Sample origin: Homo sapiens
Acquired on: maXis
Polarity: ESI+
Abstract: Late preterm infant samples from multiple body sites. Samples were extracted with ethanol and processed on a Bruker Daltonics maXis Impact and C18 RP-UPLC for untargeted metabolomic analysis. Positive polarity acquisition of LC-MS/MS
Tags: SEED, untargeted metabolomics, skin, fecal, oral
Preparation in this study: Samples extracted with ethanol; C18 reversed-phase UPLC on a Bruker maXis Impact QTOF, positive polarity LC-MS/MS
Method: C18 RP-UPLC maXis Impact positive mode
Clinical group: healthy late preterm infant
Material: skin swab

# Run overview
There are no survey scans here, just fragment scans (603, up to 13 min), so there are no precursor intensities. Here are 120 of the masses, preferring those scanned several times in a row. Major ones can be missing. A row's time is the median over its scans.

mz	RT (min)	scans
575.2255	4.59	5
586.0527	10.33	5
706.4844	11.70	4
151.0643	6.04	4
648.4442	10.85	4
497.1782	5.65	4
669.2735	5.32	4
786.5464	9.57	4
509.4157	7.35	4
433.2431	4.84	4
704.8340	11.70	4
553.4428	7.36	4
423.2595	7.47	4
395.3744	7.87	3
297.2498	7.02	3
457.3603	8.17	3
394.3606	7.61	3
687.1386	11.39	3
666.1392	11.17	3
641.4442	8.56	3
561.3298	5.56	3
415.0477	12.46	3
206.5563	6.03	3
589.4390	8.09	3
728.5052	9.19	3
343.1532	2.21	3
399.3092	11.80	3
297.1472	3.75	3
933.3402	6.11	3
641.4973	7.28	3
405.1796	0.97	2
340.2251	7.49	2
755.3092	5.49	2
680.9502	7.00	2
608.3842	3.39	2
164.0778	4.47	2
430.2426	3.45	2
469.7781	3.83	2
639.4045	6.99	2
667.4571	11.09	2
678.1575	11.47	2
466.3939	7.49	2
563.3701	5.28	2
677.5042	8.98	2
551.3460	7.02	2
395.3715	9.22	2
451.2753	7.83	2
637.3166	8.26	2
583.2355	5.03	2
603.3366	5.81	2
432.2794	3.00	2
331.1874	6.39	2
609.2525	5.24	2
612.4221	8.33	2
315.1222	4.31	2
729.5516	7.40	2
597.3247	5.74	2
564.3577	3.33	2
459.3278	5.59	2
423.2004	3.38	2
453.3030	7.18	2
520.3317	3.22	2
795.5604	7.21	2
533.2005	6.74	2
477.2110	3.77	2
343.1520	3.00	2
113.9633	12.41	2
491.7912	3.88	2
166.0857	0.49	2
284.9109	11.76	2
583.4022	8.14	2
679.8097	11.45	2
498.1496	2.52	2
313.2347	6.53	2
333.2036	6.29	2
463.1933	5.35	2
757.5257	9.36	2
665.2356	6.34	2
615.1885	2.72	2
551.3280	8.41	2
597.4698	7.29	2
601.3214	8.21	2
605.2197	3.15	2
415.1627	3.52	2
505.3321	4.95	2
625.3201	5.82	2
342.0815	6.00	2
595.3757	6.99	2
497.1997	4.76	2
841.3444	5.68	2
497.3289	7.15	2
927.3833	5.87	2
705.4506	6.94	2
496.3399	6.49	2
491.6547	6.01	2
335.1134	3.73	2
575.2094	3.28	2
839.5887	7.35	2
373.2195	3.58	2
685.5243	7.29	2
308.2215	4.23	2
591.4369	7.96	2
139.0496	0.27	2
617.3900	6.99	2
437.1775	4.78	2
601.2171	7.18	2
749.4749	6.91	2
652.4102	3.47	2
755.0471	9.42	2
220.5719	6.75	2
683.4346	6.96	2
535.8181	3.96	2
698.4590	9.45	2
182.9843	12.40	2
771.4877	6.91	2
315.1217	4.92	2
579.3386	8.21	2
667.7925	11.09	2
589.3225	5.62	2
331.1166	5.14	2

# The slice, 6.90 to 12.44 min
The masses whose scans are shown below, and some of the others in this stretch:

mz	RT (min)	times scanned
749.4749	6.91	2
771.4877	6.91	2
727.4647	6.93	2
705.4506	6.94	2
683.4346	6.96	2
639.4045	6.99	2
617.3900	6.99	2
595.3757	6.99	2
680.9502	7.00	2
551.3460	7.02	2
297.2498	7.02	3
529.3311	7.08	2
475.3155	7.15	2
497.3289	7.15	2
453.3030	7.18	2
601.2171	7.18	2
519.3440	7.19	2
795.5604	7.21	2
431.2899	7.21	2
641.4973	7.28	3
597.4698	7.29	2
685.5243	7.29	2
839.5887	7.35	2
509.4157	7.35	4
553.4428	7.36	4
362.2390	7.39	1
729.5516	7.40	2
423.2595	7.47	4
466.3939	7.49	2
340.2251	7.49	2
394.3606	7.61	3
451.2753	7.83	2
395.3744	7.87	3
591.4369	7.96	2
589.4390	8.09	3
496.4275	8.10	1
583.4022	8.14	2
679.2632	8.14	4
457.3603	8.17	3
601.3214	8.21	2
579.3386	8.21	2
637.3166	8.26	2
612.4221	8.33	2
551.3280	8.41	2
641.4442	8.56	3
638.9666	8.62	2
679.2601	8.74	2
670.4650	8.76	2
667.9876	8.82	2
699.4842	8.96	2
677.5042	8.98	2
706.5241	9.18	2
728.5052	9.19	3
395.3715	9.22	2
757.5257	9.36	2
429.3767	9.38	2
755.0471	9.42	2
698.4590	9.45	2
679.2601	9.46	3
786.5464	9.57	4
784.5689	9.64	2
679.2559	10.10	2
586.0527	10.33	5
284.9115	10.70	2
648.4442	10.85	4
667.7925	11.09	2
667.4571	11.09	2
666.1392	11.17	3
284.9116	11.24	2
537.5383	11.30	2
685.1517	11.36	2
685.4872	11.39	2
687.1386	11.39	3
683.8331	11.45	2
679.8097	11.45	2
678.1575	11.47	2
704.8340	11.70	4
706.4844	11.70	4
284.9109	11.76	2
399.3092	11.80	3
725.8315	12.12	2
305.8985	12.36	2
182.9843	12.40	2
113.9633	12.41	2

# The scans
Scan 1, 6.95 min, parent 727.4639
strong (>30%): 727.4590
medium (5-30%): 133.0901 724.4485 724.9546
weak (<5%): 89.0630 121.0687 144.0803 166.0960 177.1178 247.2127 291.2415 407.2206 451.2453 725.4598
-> Ion formula probably C37H68NaO12+. This ion alone may not settle the call.

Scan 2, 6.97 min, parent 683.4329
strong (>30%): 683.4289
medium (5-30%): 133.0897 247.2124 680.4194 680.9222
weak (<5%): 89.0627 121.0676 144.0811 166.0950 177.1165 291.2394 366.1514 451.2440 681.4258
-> Ion formula probably C35H64NaO11+. A better scan would help confirm this.

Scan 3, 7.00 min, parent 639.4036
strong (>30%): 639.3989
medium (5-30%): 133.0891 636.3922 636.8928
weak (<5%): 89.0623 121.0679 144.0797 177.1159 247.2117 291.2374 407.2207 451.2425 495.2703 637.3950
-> Ion formula probably C33H60NaO10+. A better scan would help confirm this.

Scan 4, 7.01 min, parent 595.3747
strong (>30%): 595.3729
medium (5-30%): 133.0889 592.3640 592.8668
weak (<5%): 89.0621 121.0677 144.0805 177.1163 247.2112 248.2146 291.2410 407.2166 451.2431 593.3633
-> Ion formula probably C31H56NaO9+. A better scan would help confirm this.

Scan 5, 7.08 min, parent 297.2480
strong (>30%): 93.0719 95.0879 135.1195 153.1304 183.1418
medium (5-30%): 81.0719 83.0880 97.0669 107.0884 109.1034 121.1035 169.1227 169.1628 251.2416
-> Mass differences fit CH2O2 to 251.2416. No formula scored well. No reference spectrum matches.

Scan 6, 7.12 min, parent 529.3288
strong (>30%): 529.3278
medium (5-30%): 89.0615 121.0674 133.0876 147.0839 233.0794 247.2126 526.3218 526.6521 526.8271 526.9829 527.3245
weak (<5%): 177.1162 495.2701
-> Composition C26H51NaO7P+; not identified further. This ion alone may not settle the call.

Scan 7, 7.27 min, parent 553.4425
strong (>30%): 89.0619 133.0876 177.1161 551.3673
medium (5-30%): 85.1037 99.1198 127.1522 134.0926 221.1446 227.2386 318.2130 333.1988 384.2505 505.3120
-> Ion formula probably C28H61N2O8+. This ion alone may not settle the call.

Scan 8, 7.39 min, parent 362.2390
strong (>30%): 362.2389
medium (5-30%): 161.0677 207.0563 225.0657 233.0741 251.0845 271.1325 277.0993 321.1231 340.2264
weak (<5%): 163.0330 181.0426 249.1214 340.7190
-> Likely calcium adduct ion: CaC17H39N2OCl+.

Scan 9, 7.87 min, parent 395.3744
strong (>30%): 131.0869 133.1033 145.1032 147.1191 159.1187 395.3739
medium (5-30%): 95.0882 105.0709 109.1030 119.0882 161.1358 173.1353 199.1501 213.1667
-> No formula scored well. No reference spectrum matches.

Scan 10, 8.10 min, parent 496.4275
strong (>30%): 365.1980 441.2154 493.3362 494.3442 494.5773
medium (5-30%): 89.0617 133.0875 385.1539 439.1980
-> Ion formula probably C26H58NO7+. A better scan would help confirm this. Some main peaks are unassigned, so the spectrum may be mixed.

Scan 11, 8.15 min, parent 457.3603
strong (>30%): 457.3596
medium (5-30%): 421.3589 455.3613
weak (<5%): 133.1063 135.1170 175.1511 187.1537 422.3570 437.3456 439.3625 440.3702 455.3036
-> Ion formula probably C30H47O3+. The selected precursor is its M+2 isotope peak.

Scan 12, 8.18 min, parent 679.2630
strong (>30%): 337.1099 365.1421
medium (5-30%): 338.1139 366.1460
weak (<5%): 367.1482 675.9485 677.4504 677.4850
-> Candidate ion formulas, none certain: C33H43O15+, score 0.17. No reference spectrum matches.

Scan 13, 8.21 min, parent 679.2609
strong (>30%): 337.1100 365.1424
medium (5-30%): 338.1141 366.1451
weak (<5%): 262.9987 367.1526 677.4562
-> Candidate ion formulas, none certain: C33H43O15+, score 0.34. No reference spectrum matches.

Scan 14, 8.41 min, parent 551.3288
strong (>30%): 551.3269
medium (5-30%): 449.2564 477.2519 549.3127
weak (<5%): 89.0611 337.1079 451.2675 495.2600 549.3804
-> C33H44FN2O4+; most likely C33H43FN2O4 as [M+H]+. No structure assigned. A better scan would help confirm this.
Structure candidates for C33H43FN2O4 [M+H]+, most likely first:
  0.27 Cc1nc2c(cc(C3CCC(C)(C)CC3)n2C)c(-c2cc(F)c3c(c2C)CCCO3)c1C(OC(C)(C)C)C(=O)O
  0.73 none of these
Peak assignments:
  451.2675 C29H36FO3+
  477.2519 C29H34FN2O3+ (loss of C4H10O)
  495.2600 C29H36FN2O4+ (loss of C4H8)
  551.3269 C33H44FN2O4+ precursor

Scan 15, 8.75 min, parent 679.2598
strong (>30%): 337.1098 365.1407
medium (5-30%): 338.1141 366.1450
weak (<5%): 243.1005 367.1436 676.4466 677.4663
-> Candidate ion formulas, none certain: C33H43O15+, score 0.31. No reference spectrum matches.

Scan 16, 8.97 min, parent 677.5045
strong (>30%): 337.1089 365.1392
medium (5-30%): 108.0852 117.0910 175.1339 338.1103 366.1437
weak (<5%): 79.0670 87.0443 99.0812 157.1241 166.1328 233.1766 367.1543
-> Ion formula probably C37H70N2NaO7+. A better scan would help confirm this.

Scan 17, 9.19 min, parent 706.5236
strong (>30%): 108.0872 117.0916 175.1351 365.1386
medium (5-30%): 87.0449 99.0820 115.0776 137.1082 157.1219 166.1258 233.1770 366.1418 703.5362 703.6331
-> Ion formula probably C41H73NO6P+. This ion alone may not settle the call.
Peak assignments:
  87.0449 C4H7O2+
  99.0820 C6H11O+
  117.0916 C6H13O2+
  157.1219 C9H17O2+

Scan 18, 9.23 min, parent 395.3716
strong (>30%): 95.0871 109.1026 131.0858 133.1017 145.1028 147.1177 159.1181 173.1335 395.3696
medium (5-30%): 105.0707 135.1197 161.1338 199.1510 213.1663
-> Ion formula probably C29H47+. A better scan would help confirm this.
Structure candidates, most likely first:
  0.13 Ikshusterol, CCC(CCC(C)C1CCC2C3C(O)C=C4CC(O)CCC4(C)C3CCC12C)C(C)C as [M+H-2H2O]+
  0.03 Stigmast-4-ene-3,6-diol, CCC(CCC(C)C1CCC2C3CC(O)C4=CC(O)CCC4(C)C3CCC12C)C(C)C as [M+H-2H2O]+
  0.03 CCC(CCC(C)C1CCC2C3C=CC4=CC=CCC4(C)C3CCC12C)C(C)C as [M+H]+
  0.81 none of these
Peak assignments:
  95.0871 C7H11+
  105.0707 C8H9+
  109.1026 C8H13+
  131.0858 C10H11+
  133.1017 C10H13+
  147.1177 C11H15+
  159.1181 C12H15+
  161.1338 C12H17+
  173.1335 C13H17+
  395.3696 C29H47+ precursor

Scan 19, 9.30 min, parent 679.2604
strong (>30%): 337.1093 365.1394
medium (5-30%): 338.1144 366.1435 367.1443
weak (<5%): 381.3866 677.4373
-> Candidate ion formulas, none certain: C33H43O15+, score 0.41. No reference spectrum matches.

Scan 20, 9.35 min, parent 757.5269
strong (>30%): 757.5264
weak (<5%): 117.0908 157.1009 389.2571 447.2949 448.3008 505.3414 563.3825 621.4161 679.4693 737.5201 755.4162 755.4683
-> Ion formula probably C42H75N2NaO6P+. This ion alone may not settle the call.
Peak assignments:
  117.0908 C6H13O2+
  157.1009 C12H13+
  757.5264 C42H75N2NaO6P+ precursor

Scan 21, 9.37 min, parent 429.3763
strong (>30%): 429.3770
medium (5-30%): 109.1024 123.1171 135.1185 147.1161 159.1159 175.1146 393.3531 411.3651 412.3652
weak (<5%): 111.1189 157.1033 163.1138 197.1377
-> [M+H]+ of C29H48O2; a weak lead is CCC(CCC(C)C1CCC2C3C(=O)C=C4CC(O)CCC4(C)C3CCC12C)C(C)C or something close to it. Likely class: Steroids and steroid derivatives.
Structure candidates for C29H48O2 [M+H]+, most likely first:
  0.35 CCC(CCC(C)C1CCC2C3C(=O)C=C4CC(O)CCC4(C)C3CCC12C)C(C)C
  0.07 CCC(CCC(C)C1CCC2C3C(C=O)=C4CC(O)CCC4(C)C3CCC12C)C(C)C
  0.05 Stigmastane-3,6-dione, CCC(CCC(C)C1CCC2C3CC(=O)C4CC(=O)CCC4(C)C3CCC12C)C(C)C
  0.53 none of these
Peak assignments:
  109.1024 C8H13+
  123.1171 C9H15+
  147.1161 C11H15+
  159.1159 C12H15+
  393.3531 C29H45+ (loss of 2 H2O)
  411.3651 C29H47O+ (loss of H2O)

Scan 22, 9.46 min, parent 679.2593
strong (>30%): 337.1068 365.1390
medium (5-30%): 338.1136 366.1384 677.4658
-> Candidate ion formulas, none certain: C33H43O15+, score 0.18. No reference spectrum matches.

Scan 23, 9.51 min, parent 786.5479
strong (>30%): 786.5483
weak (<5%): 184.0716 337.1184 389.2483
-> Likely the lipid PC O-36:6 (C44H78NO7P, [M+Na]+). This ion alone may not settle the call.

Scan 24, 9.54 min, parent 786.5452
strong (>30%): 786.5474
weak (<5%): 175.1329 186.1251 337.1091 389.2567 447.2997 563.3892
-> Ion formula probably C44H78NNaO7P+. This ion alone may not settle the call.
Peak assignments:
  175.1329 C9H19O3+
  786.5474 C44H78NNaO7P+ precursor

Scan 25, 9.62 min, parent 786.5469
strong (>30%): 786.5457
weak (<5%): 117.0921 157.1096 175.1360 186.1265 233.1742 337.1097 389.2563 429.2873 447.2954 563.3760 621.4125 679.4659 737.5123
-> Likely the lipid PC O-36:6 (C44H78NO7P, [M+Na]+). This ion alone may not settle the call.
Peak assignments:
  117.0921 C6H13O2+
  233.1742 C12H25O4+
  447.2954 C25H45NaO3P+
  786.5457 C44H78NNaO7P+ precursor

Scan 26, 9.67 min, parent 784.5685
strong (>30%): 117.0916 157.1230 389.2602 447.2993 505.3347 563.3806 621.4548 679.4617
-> Ion formula probably C44H83NO6PS+. A better scan would help confirm this.
Peak assignments:
  117.0916 C6H13O2+
  157.1230 C9H17O2+

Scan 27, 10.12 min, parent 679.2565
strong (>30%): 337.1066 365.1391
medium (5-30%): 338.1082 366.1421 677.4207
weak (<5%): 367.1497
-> Candidate ion formulas, none certain: C33H43O15+, score 0.18. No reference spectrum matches.

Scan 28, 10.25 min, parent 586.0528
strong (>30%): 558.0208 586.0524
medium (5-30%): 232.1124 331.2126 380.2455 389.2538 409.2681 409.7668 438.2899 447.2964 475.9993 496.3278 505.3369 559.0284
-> Ion formula probably C29H17NO11P+.

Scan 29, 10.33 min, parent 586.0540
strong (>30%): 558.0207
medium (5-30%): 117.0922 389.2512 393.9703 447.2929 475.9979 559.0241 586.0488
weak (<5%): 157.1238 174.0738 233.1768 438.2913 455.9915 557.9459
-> Mass differences fit C2H4 to 558.0207. Small ions: 117.0922 C6H13O2+. Candidate ion formulas, none certain: C18H20NO21+, score 0.17. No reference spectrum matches.

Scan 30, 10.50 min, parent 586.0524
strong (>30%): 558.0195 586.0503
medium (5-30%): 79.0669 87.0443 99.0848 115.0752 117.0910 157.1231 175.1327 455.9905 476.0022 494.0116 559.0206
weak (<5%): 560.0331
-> Mass differences fit C2H4 to 558.0195. Small ions: 87.0443 C4H7O2+. No formula scored well. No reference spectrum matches.

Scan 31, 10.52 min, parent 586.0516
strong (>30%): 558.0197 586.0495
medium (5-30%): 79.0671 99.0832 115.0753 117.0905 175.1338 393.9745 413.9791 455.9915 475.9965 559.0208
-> Mass differences fit C2H4 to 558.0197. Candidate ion formulas, none certain: C18H20NO21+, score 0.17. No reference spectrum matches.

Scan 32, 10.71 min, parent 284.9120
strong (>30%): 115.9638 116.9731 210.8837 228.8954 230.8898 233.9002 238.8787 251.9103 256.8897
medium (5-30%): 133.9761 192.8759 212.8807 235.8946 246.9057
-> Reads as inorganic or metal-containing ion.

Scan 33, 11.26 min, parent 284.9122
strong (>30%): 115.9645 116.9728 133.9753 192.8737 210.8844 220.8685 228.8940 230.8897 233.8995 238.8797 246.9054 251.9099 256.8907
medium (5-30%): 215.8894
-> Reads as inorganic or metal-containing ion.

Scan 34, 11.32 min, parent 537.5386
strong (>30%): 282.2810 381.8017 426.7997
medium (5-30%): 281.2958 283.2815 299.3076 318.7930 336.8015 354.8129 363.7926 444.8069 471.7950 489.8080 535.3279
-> [M+H]+ of C34H68N2O2; a weak lead is N-[2-(hexadecanoylamino)ethyl]hexadecanamide, CCCCCCCCCCCCCCCC(=O)NCCNC(=O)CCCCCCCCCCCCCCC or something close to it. Some main peaks are unassigned, so the spectrum may be mixed.

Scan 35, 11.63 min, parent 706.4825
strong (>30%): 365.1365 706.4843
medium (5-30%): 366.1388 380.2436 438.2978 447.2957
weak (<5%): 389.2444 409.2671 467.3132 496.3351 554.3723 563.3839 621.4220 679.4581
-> Candidate ion formulas, none certain: C40H69NO7P+, score 0.20. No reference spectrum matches.

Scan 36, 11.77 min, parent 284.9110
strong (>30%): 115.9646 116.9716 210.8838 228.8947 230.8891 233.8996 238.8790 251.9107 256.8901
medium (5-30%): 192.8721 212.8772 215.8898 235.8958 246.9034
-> Reads as inorganic or metal-containing ion.

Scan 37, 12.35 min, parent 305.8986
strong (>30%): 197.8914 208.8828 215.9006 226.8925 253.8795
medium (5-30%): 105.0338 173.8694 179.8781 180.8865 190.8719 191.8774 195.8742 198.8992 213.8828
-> Reads as inorganic or metal-containing ion.

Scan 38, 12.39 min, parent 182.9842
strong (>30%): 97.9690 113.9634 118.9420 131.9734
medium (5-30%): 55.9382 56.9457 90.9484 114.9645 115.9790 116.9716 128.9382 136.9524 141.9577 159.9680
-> Reads as inorganic or metal-containing ion.

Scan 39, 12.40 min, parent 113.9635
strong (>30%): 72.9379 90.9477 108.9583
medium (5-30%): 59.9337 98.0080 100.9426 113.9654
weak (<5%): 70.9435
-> Reads as inorganic or metal-containing ion.

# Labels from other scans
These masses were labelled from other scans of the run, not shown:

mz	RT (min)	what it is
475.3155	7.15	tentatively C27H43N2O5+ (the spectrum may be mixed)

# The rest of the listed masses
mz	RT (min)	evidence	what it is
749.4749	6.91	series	likely a PEG-type polymer or detergent, in a series with steps of C2H4O
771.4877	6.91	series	likely a PEG-type polymer or detergent, in a series with steps of C2H4O
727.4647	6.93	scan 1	tentatively C37H68NaO12+, in a PEG-type series, so probably a contaminant
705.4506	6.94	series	likely a PEG-type polymer or detergent, in a series with steps of C2H4O
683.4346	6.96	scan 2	tentatively C35H64NaO11+, in a PEG-type series, so probably a contaminant
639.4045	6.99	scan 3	tentatively C33H60NaO10+, in a PEG-type series, so probably a contaminant
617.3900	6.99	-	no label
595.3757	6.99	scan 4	tentatively C31H56NaO9+, in a PEG-type series, so probably a contaminant
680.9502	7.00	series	likely a PEG-type polymer or detergent, in a series with steps of C2H4O
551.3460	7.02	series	likely a PEG-type polymer or detergent, in a series with steps of C2H4O
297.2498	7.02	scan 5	no label
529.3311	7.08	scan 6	probably C26H51NaO7P+
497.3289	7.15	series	likely a PEG-type polymer or detergent, in a series with steps of C2H4O
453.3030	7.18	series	likely a PEG-type polymer or detergent, in a series with steps of C2H4O
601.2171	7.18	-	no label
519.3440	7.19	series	likely a PEG-type polymer or detergent, in a series with steps of C2H4O
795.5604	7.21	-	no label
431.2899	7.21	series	likely a PEG-type polymer or detergent, in a series with steps of C2H4O
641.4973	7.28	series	likely a PEG-type polymer or detergent, in a series with steps of C2H4O
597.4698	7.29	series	likely a PEG-type polymer or detergent, in a series with steps of C2H4O
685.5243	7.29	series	likely a PEG-type polymer or detergent, in a series with steps of C2H4O
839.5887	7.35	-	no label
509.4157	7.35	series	likely a PEG-type polymer or detergent, in a series with steps of C2H4O
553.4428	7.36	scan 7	tentatively C28H61N2O8+
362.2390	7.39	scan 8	probably a calcium adduct ion
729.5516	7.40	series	likely a PEG-type polymer or detergent, in a series with steps of C2H4O
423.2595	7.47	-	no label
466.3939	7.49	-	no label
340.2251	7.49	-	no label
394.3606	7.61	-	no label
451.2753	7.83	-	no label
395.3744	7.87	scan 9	no label
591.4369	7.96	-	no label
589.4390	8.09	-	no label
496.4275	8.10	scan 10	tentatively C26H58NO7+ (the spectrum may be mixed)
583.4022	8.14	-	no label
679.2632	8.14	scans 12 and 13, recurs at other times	no label (perhaps background, or a peak's tail)
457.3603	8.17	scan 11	perhaps an isotope peak of C30H47O3+
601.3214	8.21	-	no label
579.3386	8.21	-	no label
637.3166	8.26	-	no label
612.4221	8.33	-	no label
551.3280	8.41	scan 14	probably C33H43FN2O4 [M+H]+
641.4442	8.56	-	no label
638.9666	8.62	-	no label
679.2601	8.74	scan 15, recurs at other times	no label (perhaps background, or a peak's tail)
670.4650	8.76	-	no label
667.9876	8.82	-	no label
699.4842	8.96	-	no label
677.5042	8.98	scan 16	tentatively C37H70N2NaO7+
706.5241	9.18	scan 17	tentatively C41H73NO6P+
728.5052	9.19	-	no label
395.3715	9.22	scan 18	tentatively C29H47+
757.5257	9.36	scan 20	tentatively C42H75N2NaO6P+
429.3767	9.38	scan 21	tentatively CCC(CCC(C)C1CCC2C3C(=O)C=C4CC(O)CCC4(C)C3CCC12C)C(C)C or an isomer, C29H48O2 [M+H]+
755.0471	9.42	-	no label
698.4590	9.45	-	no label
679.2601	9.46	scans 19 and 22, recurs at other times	no label (perhaps background, or a peak's tail)
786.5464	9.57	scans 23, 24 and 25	likely PC O-36:6, C44H78NO7P [M+Na]+
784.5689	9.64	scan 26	tentatively C44H83NO6PS+
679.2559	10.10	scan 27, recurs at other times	no label (perhaps background, or a peak's tail)
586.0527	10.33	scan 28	tentatively C29H17NO11P+
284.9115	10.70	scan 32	probably an inorganic or metal-containing ion
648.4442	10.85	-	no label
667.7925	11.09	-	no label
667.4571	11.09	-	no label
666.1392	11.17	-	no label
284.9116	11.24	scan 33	probably an inorganic or metal-containing ion
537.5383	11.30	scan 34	tentatively N-[2-(hexadecanoylamino)ethyl]hexadecanamide or an isomer, C34H68N2O2 [M+H]+ (the spectrum may be mixed), usually a lab contaminant
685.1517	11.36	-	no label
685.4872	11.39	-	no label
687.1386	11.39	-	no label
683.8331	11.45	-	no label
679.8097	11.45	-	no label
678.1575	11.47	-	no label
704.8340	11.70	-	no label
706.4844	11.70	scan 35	no label
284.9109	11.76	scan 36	probably an inorganic or metal-containing ion
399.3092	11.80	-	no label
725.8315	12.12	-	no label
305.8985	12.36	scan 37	probably an inorganic or metal-containing ion
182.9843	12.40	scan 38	probably an inorganic or metal-containing ion
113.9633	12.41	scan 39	probably an inorganic or metal-containing ion